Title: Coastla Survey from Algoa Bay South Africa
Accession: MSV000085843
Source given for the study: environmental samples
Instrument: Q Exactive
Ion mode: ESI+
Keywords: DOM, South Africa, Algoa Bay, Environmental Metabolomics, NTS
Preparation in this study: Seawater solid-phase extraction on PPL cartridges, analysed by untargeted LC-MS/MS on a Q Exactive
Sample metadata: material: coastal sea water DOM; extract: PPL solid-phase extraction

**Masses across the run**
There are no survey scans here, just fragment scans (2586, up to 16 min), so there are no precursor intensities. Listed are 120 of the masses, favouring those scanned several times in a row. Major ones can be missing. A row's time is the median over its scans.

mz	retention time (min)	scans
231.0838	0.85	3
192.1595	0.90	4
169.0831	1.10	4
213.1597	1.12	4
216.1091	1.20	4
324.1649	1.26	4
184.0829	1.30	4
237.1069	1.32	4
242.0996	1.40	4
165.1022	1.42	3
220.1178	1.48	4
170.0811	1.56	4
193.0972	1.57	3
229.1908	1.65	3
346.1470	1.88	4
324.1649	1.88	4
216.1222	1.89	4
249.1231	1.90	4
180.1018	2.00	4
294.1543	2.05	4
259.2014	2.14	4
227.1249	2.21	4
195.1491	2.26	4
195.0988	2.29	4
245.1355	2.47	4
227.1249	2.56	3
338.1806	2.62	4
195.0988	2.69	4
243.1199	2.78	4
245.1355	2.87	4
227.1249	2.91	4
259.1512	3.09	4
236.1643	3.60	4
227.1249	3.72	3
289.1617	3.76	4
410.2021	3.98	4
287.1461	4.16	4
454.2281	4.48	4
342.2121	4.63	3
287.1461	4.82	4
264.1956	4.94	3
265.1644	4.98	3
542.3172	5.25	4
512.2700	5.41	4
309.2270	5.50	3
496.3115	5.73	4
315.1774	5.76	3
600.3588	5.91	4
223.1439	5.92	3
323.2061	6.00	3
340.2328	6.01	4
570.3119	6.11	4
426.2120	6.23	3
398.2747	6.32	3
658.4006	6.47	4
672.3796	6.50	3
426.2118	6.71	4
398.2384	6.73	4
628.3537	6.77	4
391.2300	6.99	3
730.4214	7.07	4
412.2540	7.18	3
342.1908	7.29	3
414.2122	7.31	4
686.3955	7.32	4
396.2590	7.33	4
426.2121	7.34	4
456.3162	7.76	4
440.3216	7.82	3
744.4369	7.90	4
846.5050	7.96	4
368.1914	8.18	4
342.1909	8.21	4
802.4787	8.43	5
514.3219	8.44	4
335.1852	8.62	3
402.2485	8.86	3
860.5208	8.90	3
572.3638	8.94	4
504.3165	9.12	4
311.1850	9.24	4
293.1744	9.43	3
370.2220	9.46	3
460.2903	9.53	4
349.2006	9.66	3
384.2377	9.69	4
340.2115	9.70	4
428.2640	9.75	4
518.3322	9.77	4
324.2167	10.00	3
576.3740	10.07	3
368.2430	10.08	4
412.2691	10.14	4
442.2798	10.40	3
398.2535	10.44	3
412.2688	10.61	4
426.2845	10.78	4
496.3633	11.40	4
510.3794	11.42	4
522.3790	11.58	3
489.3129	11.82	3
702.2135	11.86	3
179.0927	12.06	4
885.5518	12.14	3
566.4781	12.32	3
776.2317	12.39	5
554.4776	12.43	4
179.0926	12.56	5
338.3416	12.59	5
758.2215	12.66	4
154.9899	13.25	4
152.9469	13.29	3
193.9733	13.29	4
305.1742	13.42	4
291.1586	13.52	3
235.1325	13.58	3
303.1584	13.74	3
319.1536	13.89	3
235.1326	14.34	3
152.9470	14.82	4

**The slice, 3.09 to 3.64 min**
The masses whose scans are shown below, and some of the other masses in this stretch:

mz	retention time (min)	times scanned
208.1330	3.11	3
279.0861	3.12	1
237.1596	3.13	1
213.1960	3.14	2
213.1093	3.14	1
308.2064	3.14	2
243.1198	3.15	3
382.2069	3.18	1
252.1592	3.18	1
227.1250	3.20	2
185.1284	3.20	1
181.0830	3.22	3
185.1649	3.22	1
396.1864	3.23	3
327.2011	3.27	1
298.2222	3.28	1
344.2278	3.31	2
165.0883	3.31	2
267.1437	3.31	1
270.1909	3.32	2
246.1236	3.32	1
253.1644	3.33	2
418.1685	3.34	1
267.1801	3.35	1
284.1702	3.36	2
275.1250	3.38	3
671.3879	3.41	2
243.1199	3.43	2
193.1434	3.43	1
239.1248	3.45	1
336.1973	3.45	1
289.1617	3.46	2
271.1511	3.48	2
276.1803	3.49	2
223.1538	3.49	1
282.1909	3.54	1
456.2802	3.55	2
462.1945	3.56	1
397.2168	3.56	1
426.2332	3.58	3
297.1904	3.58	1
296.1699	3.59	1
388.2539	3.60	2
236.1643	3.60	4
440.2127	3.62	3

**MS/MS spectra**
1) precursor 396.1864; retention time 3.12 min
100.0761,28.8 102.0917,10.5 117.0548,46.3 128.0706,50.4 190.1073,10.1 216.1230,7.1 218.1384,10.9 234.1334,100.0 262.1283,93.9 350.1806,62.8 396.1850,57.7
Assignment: Composition C16H30NO10+; not identified further. Estimated probability 0.99. Class: Carboxylic acids and derivatives.
Peak assignments:
- 100.0761 = C5H10NO+
- 102.0917 = C5H12NO+
- 117.0548 = C5H9O3+
- 128.0706 = C6H10NO2+
- 190.1073 = C8H16NO4+
- 216.1230 = C10H18NO4+ (loss of C6H12O6)
- 218.1384 = C10H20NO4+ (loss of C6H10O6)
- 234.1334 = C10H20NO5+ (loss of C6H10O5)
- 262.1283 = C11H20NO6+ (loss of C5H10O4)
- 350.1806 = C15H28NO8+ (loss of CH2O2)
- 396.1850 = C16H30NO10+ precursor

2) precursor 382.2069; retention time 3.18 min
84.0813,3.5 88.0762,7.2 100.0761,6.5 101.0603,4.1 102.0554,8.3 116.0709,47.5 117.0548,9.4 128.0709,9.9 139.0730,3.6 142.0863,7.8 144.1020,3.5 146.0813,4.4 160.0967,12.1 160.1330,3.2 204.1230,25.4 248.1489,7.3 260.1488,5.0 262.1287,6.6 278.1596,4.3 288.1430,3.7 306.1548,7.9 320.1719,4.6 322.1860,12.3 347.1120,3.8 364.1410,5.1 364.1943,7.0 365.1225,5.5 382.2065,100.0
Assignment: C16H32NO9+; most likely C16H31NO9 as [M+H]+. No structure assigned. Estimated probability 0.73.
Peak assignments:
- 84.0813 = C5H10N+
- 88.0762 = C4H10NO+
- 100.0761 = C5H10NO+
- 101.0603 = C5H9O2+
- 102.0554 = C4H8NO2+
- 116.0709 = C5H10NO2+
- 117.0548 = C5H9O3+
- 128.0709 = C6H10NO2+
- 142.0863 = C7H12NO2+
- 144.1020 = C7H14NO2+
- 146.0813 = C6H12NO3+
- 160.0967 = C7H14NO3+
- 160.1330 = C8H18NO2+
- 204.1230 = C9H18NO4+ (loss of C7H14O5)
- 248.1489 = C11H22NO5+ (loss of C5H10O4)
- 260.1488 = C12H22NO5+ (loss of C4H10O4)
- 262.1287 = C11H20NO6+ (loss of C5H12O3)
- 278.1596 = C12H24NO6+ (loss of C4H8O3)
- 306.1548 = C13H24NO7+ (loss of C3H8O2)
- 322.1860 = C14H28NO7+ (loss of C2H4O2)
- 382.2065 = C16H32NO9+ precursor

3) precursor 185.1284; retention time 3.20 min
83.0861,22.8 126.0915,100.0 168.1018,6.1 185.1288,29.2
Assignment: Composition C9H17N2O2+; not identified further. Estimated probability 0.94.
Peak assignments:
- 83.0861 = C6H11+ (loss of C3H6N2O2)
- 126.0915 = C7H12NO+ (loss of C2H5NO)
- 168.1018 = C9H14NO2+ (loss of NH3)
- 185.1288 = C9H17N2O2+ precursor

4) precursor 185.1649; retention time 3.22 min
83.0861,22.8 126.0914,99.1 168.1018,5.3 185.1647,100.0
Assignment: Composition C10H21N2O+; not identified further. Estimated probability 0.99.
Peak assignments:
- 83.0861 = C6H11+ (loss of C4H10N2O)
- 126.0914 = C7H12NO+ (loss of C3H9N)
- 185.1647 = C10H21N2O+ precursor

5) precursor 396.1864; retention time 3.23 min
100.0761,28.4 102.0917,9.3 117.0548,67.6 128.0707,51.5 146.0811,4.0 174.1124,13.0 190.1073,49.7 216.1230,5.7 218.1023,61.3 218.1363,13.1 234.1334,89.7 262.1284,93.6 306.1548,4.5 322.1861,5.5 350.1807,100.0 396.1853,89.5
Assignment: Composition C16H30NO10+; not identified further. Estimated probability 0.99. Class: Carboxylic acids and derivatives.
Peak assignments:
- 100.0761 = C5H10NO+
- 102.0917 = C5H12NO+
- 117.0548 = C5H9O3+
- 128.0707 = C6H10NO2+
- 146.0811 = C6H12NO3+
- 174.1124 = C8H16NO3+
- 190.1073 = C8H16NO4+
- 216.1230 = C10H18NO4+ (loss of C6H12O6)
- 218.1023 = C9H16NO5+ (loss of C7H14O5)
- 234.1334 = C10H20NO5+ (loss of C6H10O5)
- 262.1284 = C11H20NO6+ (loss of C5H10O4)
- 306.1548 = C13H24NO7+ (loss of C3H6O3)
- 322.1861 = C14H28NO7+ (loss of C2H2O3)
- 350.1807 = C15H28NO8+ (loss of CH2O2)
- 396.1853 = C16H30NO10+ precursor

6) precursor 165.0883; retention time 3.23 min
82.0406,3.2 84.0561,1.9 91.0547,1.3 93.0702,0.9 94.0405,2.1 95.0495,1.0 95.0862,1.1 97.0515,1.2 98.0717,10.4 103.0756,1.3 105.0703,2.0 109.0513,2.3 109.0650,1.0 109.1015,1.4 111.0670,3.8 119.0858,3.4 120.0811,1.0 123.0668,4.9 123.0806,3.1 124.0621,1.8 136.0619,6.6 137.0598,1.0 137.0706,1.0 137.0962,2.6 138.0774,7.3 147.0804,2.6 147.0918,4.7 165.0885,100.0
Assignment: Composition C6H9N6+; not identified further. Estimated probability 0.99.
Peak assignments:
- 82.0406 = C3H4N3+ (loss of C3H5N3)
- 84.0561 = C3H6N3+ (loss of C3H3N3)
- 94.0405 = C4H4N3+ (loss of C2H5N3)
- 98.0717 = C4H8N3+ (loss of C2HN3)
- 109.0513 = C4H5N4+ (loss of C2H4N2)
- 111.0670 = C4H7N4+ (loss of C2H2N2)
- 123.0668 = C5H7N4+ (loss of CH2N2)
- 136.0619 = C5H6N5+ (loss of CH3N)
- 138.0774 = C5H8N5+ (loss of HCN)
- 165.0885 = C6H9N6+ precursor

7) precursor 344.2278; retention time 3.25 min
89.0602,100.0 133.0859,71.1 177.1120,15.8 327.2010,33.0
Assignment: C14H30O8, seen as [M+NH4]+; assigned to heptaethylene glycol, OCCOCCOCCOCCOCCOCCOCCO. Estimated probability 0.96. Class: Organooxygen compounds.
Peak assignments:
- 89.0602 = C4H9O2+
- 133.0859 = C6H13O3+
- 177.1120 = C8H17O4+
- 327.2010 = C14H31O8+ (loss of NH3)
Ranked candidates for C14H30O8 [M+NH4]+:
- heptaethylene glycol, OCCOCCOCCOCCOCCOCCOCCO, p=0.96
- other, p=0.04

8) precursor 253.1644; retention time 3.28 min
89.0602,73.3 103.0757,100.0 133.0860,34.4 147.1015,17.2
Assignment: Composition C11H25O6+; not identified further. Estimated probability 1.00.
Peak assignments:
- 89.0602 = C4H9O2+ (loss of C7H16O4)
- 103.0757 = C5H11O2+ (loss of C6H14O4)
- 133.0860 = C6H13O3+ (loss of C5H12O3)
- 147.1015 = C7H15O3+ (loss of C4H10O3)

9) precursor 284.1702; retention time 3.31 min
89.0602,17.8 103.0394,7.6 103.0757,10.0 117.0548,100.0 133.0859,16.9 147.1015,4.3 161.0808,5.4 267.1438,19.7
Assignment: Tentatively COC(=O)COCCOCCOCCOCCO (C11H22O7, [M+NH4]+). Estimated probability 0.69. Class: Carboxylic acids and derivatives.
Peak assignments:
- 89.0602 = C4H9O2+ (loss of C7H17NO5)
- 103.0394 = C4H7O3+
- 103.0757 = C5H11O2+ (loss of C6H15NO5)
- 117.0548 = C5H9O3+
- 133.0859 = C6H13O3+ (loss of C5H13NO4)
- 147.1015 = C7H15O3+ (loss of C4H11NO4)
- 267.1438 = C11H23O7+ (loss of NH3)
Ranked candidates for C11H22O7 [M+NH4]+:
- COC(=O)COCCOCCOCCOCCO, p=0.69
- other, p=0.31

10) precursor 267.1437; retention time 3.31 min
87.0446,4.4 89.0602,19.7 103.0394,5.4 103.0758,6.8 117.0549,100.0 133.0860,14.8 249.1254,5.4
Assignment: Comes out with scan 9, and together they fit one molecule, C11H22O7, as [M+NH4]+ there and [M+H]+ here. That would make the ion C11H23O7+.
Peak assignments:
- 87.0446 = C4H7O2+ (loss of C7H16O5)
- 89.0602 = C4H9O2+ (loss of C7H14O5)
- 103.0394 = C4H7O3+ (loss of C7H16O4)
- 103.0758 = C5H11O2+ (loss of C6H12O5)
- 117.0549 = C5H9O3+ (loss of C6H14O4)
- 133.0860 = C6H13O3+ (loss of C5H10O4)
Ranked candidates for C11H22O7 [M+H]+:
- COC(=O)COCCOCCOCCOCCO, p=0.37
- other, p=0.63

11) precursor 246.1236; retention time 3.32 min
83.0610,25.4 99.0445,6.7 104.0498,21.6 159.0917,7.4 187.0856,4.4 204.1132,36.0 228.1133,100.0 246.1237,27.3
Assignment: [M+H]+ of 4-Acetamidoantipyrine (C13H15N3O2); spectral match. CC(=O)Nc1c(C)n(C)n(-c2ccccc2)c1=O A positional isomer or stereoisomer could give the same spectrum. Class: Azoles.
Peak assignments:
- 83.0610 = C4H7N2+ (loss of C9H9NO2)
- 104.0498 = C7H6N+ (loss of C6H10N2O2)
- 159.0917 = C10H11N2+ (loss of C3H5NO2)
- 204.1132 = C11H14N3O+ (loss of C2H2O)
- 228.1133 = C13H14N3O+ (loss of H2O)
- 246.1237 = C13H16N3O2+ precursor

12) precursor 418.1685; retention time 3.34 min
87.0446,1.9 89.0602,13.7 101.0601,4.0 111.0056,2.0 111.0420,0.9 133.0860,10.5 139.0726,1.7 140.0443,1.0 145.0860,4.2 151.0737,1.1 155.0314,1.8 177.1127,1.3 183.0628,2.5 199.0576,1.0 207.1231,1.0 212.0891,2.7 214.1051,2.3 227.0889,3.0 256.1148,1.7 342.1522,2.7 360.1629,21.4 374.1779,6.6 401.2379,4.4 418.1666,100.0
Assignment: C16H29NNaO10+; most likely C16H29NO10 as [M+Na]+. No structure assigned. Another ion of the same compound would help confirm this. Estimated probability 0.91.
Peak assignments:
- 87.0446 = C4H7O2+
- 89.0602 = C4H9O2+
- 101.0601 = C5H9O2+
- 111.0056 = C3H4NaO3+
- 111.0420 = C4H8NaO2+
- 133.0860 = C6H13O3+
- 139.0726 = C6H12NaO2+
- 145.0860 = C7H13O3+
- 151.0737 = C7H12NaO2+
- 155.0314 = C5H8NaO4+
- 177.1127 = C8H17O4+
- 183.0628 = C7H12NaO4+
- 199.0576 = C7H12NaO5+
- 207.1231 = C9H19O5+
- 212.0891 = C8H15NNaO4+
- 214.1051 = C8H17NNaO4+
- 227.0889 = C9H16NaO5+ (loss of C7H13NO5)
- 342.1522 = C14H25NNaO7+ (loss of C2H4O3)
- 360.1629 = C14H27NNaO8+ (loss of C2H2O2)
- 374.1779 = C15H29NNaO8+ (loss of CO2)
- 418.1666 = C16H29NNaO10+ precursor

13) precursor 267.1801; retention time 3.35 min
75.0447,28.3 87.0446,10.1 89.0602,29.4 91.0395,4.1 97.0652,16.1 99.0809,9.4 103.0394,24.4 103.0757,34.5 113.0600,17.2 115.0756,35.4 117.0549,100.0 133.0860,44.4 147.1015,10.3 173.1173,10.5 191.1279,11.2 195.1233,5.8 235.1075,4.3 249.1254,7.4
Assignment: Composition C12H27O6+; not identified further. Estimated probability 0.96.
Peak assignments:
- 75.0447 = C3H7O2+ (loss of C9H20O4)
- 87.0446 = C4H7O2+
- 89.0602 = C4H9O2+ (loss of C8H18O4)
- 91.0395 = C3H7O3+ (loss of C9H20O3)
- 97.0652 = C6H9O+
- 99.0809 = C6H11O+
- 103.0394 = C4H7O3+
- 103.0757 = C5H11O2+ (loss of C7H16O4)
- 113.0600 = C6H9O2+
- 115.0756 = C6H11O2+
- 117.0549 = C5H9O3+
- 133.0860 = C6H13O3+ (loss of C6H14O3)
- 147.1015 = C7H15O3+ (loss of C5H12O3)
- 173.1173 = C9H17O3+
- 191.1279 = C9H19O4+ (loss of C3H8O2)
- 195.1233 = C8H19O5+ (loss of C4H8O)

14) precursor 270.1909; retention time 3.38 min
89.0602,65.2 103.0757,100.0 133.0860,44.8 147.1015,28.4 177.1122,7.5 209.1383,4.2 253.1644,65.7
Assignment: C11H24O6, seen as [M+NH4]+; assigned to 2,5,8,11,14-Pentaoxahexadecan-16-ol, COCCOCCOCCOCCOCCO. Estimated probability 0.95. Class: Organooxygen compounds.
Peak assignments:
- 89.0602 = C4H9O2+
- 103.0757 = C5H11O2+
- 133.0860 = C6H13O3+
- 147.1015 = C7H15O3+
- 177.1122 = C8H17O4+
- 209.1383 = C9H21O5+ (loss of C2H7NO)
- 253.1644 = C11H25O6+ (loss of NH3)
Ranked candidates for C11H24O6 [M+NH4]+:
- 2,5,8,11,14-Pentaoxahexadecan-16-ol, COCCOCCOCCOCCOCCO, p=0.95
- other, p=0.05

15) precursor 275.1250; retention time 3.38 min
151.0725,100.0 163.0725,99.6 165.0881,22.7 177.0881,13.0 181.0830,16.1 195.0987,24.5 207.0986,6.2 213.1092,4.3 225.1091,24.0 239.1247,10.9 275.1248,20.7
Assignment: Composition C14H20NaO4+; not identified further. Another ion of the same compound would help confirm this. Estimated probability 0.92.
Peak assignments:
- 151.0725 = C7H12NaO2+ (loss of C7H8O2)
- 163.0725 = C8H12NaO2+ (loss of C6H8O2)
- 165.0881 = C8H14NaO2+ (loss of C6H6O2)
- 177.0881 = C9H14NaO2+ (loss of C5H6O2)
- 181.0830 = C8H14NaO3+ (loss of C6H6O)
- 195.0987 = C9H16NaO3+ (loss of C5H4O)
- 207.0986 = C10H16NaO3+ (loss of C4H4O)
- 225.1091 = C10H18NaO4+ (loss of C4H2)
- 275.1248 = C14H20NaO4+ precursor

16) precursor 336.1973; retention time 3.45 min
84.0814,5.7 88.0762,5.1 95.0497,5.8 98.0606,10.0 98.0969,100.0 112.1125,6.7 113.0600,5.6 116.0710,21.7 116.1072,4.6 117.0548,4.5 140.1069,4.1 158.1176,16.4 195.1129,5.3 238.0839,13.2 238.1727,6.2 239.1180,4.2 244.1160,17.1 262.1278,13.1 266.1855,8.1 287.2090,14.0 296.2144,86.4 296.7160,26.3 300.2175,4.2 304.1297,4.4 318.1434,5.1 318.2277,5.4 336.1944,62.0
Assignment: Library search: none. Formula: undetermined. By mass alone: 158.1176 C8H16NO2+, 116.0710 C5H10NO2+, 113.0600 C6H9O2+, 112.1125 C7H14N+, 98.0969 C6H12N+, 98.0606 C5H8NO+, 95.0497 C6H7O+, 88.0762 C4H10NO+.

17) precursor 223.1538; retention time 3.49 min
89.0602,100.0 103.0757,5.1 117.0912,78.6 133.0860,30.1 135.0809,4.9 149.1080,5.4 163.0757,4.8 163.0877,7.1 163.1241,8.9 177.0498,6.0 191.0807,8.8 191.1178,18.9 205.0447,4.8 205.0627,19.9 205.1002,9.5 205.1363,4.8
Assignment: Composition C10H23O5+; not identified further. Another ion of the same compound would help confirm this. Estimated probability 0.97.
Peak assignments:
- 89.0602 = C4H9O2+ (loss of C6H14O3)
- 103.0757 = C5H11O2+ (loss of C5H12O3)
- 117.0912 = C6H13O2+ (loss of C4H10O3)
- 133.0860 = C6H13O3+ (loss of C4H10O2)
- 135.0809 = C9H11O+

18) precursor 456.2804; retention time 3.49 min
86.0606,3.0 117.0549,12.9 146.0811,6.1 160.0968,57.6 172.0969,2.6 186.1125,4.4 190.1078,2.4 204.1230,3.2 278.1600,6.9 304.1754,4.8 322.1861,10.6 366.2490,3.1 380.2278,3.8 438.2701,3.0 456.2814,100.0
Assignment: Tentative composition C20H42NO10+. Estimated probability 0.80.
Peak assignments:
- 86.0606 = C4H8NO+
- 117.0549 = C5H9O3+
- 146.0811 = C6H12NO3+
- 160.0968 = C7H14NO3+
- 172.0969 = C8H14NO3+
- 186.1125 = C9H16NO3+
- 190.1078 = C8H16NO4+
- 204.1230 = C9H18NO4+
- 278.1600 = C12H24NO6+ (loss of C8H18O4)
- 322.1861 = C14H28NO7+ (loss of C6H14O3)
- 366.2490 = C17H36NO7+ (loss of C3H6O3)
- 380.2278 = C17H34NO8+ (loss of C3H8O2)
- 438.2701 = C20H40NO9+ (loss of H2O)
- 456.2814 = C20H42NO10+ precursor

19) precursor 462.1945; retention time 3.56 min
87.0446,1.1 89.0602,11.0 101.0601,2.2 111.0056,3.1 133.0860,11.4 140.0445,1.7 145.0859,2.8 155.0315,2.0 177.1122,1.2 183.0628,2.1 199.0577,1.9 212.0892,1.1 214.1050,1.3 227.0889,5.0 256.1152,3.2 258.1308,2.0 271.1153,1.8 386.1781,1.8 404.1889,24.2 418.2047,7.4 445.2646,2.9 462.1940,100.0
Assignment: C18H33NNaO11+; most likely C18H33NO11 as [M+Na]+. No structure assigned. Estimated probability 0.82. Class: Carboxylic acids and derivatives. Another ion of the same compound would help confirm this.
Peak assignments:
- 87.0446 = C4H7O2+
- 89.0602 = C4H9O2+
- 101.0601 = C5H9O2+
- 111.0056 = C3H4NaO3+
- 133.0860 = C6H13O3+
- 145.0859 = C7H13O3+
- 155.0315 = C5H8NaO4+
- 177.1122 = C8H17O4+
- 183.0628 = C7H12NaO4+
- 199.0577 = C7H12NaO5+
- 212.0892 = C8H15NNaO4+
- 214.1050 = C8H17NNaO4+
- 227.0889 = C9H16NaO5+
- 256.1152 = C10H19NNaO5+
- 258.1308 = C10H21NNaO5+
- 271.1153 = C11H20NaO6+ (loss of C7H13NO5)
- 386.1781 = C16H29NNaO8+ (loss of C2H4O3)
- 404.1889 = C16H31NNaO9+ (loss of C2H2O2)
- 418.2047 = C17H33NNaO9+ (loss of CO2)
- 462.1940 = C18H33NNaO11+ precursor

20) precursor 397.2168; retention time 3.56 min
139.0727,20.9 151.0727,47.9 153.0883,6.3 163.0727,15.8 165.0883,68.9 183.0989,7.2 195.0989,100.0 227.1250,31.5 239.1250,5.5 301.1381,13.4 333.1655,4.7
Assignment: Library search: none. Formula: undetermined.

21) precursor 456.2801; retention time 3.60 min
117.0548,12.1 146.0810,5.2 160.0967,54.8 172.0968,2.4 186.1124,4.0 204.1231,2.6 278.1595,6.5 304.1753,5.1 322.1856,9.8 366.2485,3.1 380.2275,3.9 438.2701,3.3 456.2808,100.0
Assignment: Tentative composition C20H42NO10+. Estimated probability 0.80.
Peak assignments:
- 117.0548 = C5H9O3+
- 146.0810 = C6H12NO3+
- 160.0967 = C7H14NO3+
- 172.0968 = C8H14NO3+
- 186.1124 = C9H16NO3+
- 204.1231 = C9H18NO4+
- 278.1595 = C12H24NO6+ (loss of C8H18O4)
- 322.1856 = C14H28NO7+ (loss of C6H14O3)
- 366.2485 = C17H36NO7+ (loss of C3H6O3)
- 380.2275 = C17H34NO8+ (loss of C3H8O2)
- 438.2701 = C20H40NO9+ (loss of H2O)
- 456.2808 = C20H42NO10+ precursor

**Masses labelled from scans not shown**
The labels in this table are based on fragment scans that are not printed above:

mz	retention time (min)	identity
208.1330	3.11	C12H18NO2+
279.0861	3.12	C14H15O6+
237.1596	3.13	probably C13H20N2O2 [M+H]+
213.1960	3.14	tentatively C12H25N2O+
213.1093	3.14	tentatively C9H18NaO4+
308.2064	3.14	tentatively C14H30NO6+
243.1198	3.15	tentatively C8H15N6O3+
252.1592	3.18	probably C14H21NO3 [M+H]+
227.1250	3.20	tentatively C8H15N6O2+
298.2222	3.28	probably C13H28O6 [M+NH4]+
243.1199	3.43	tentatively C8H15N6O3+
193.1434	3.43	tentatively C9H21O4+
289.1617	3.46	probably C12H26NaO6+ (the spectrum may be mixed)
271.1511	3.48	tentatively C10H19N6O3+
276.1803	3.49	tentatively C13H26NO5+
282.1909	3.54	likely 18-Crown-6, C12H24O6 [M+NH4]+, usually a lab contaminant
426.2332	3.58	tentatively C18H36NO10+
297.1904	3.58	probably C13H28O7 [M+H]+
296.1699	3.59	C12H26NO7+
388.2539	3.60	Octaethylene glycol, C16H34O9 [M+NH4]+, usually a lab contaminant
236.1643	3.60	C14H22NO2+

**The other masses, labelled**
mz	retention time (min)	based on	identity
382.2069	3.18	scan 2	probably C16H31NO9 [M+H]+
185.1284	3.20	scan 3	C9H17N2O2+
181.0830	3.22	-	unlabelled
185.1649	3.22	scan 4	C10H21N2O+
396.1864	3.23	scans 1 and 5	C16H30NO10+, in a PEG-type series, so probably a contaminant
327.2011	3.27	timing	probably [M+H]+ of the molecule that gives 344.2278 (heptaethylene glycol), usually a lab contaminant
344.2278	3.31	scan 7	heptaethylene glycol, C14H30O8 [M+NH4]+, usually a lab contaminant
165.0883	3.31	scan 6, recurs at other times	C6H9N6+ (perhaps background, or a peak's tail)
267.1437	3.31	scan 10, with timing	probably [M+H]+ of the molecule that gives 284.1702 (tentatively COC(=O)COCCOCCOCCOCCO), usually a lab contaminant
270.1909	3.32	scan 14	2,5,8,11,14-Pentaoxahexadecan-16-ol, C11H24O6 [M+NH4]+, usually a lab contaminant
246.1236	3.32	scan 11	putatively 4-Acetamidoantipyrine, C13H15N3O2 [M+H]+
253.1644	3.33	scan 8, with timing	probably [M+H]+ of the molecule that gives 270.1909 (2,5,8,11,14-Pentaoxahexadecan-16-ol), usually a lab contaminant
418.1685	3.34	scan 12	probably C16H29NO10 [M+Na]+
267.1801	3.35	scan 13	C12H27O6+
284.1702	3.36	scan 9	tentatively COC(=O)COCCOCCOCCOCCO, C11H22O7 [M+NH4]+, usually a lab contaminant
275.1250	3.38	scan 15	probably C14H20NaO4+
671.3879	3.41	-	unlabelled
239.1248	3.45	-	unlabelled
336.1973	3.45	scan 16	unlabelled
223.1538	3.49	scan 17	probably C10H23O5+
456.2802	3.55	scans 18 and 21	tentatively C20H42NO10+
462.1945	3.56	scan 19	probably C18H33NO11 [M+Na]+
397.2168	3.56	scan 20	unlabelled
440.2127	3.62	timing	probably [M+H]+ of the molecule that gives 462.1945 (C18H33NO11)

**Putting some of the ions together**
- At 3.31 min, 2 masses probably come from one molecule, heptaethylene glycol (C14H30O8), usually a lab contaminant: 344.2278 [M+NH4]+ and 327.2011 [M+H]+.
- At 3.32 min, 2 masses probably come from one molecule, 2,5,8,11,14-Pentaoxahexadecan-16-ol (C11H24O6), usually a lab contaminant: 270.1909 [M+NH4]+ and 253.1644 [M+H]+.
- At 3.36 min, 2 masses probably come from one molecule, tentatively COC(=O)COCCOCCOCCOCCO (C11H22O7), usually a lab contaminant: 284.1702 [M+NH4]+ and 267.1437 [M+H]+.
- At 3.56 min, 2 masses probably come from one molecule, C18H33NO11: 462.1945 [M+Na]+ and 440.2127 [M+H]+.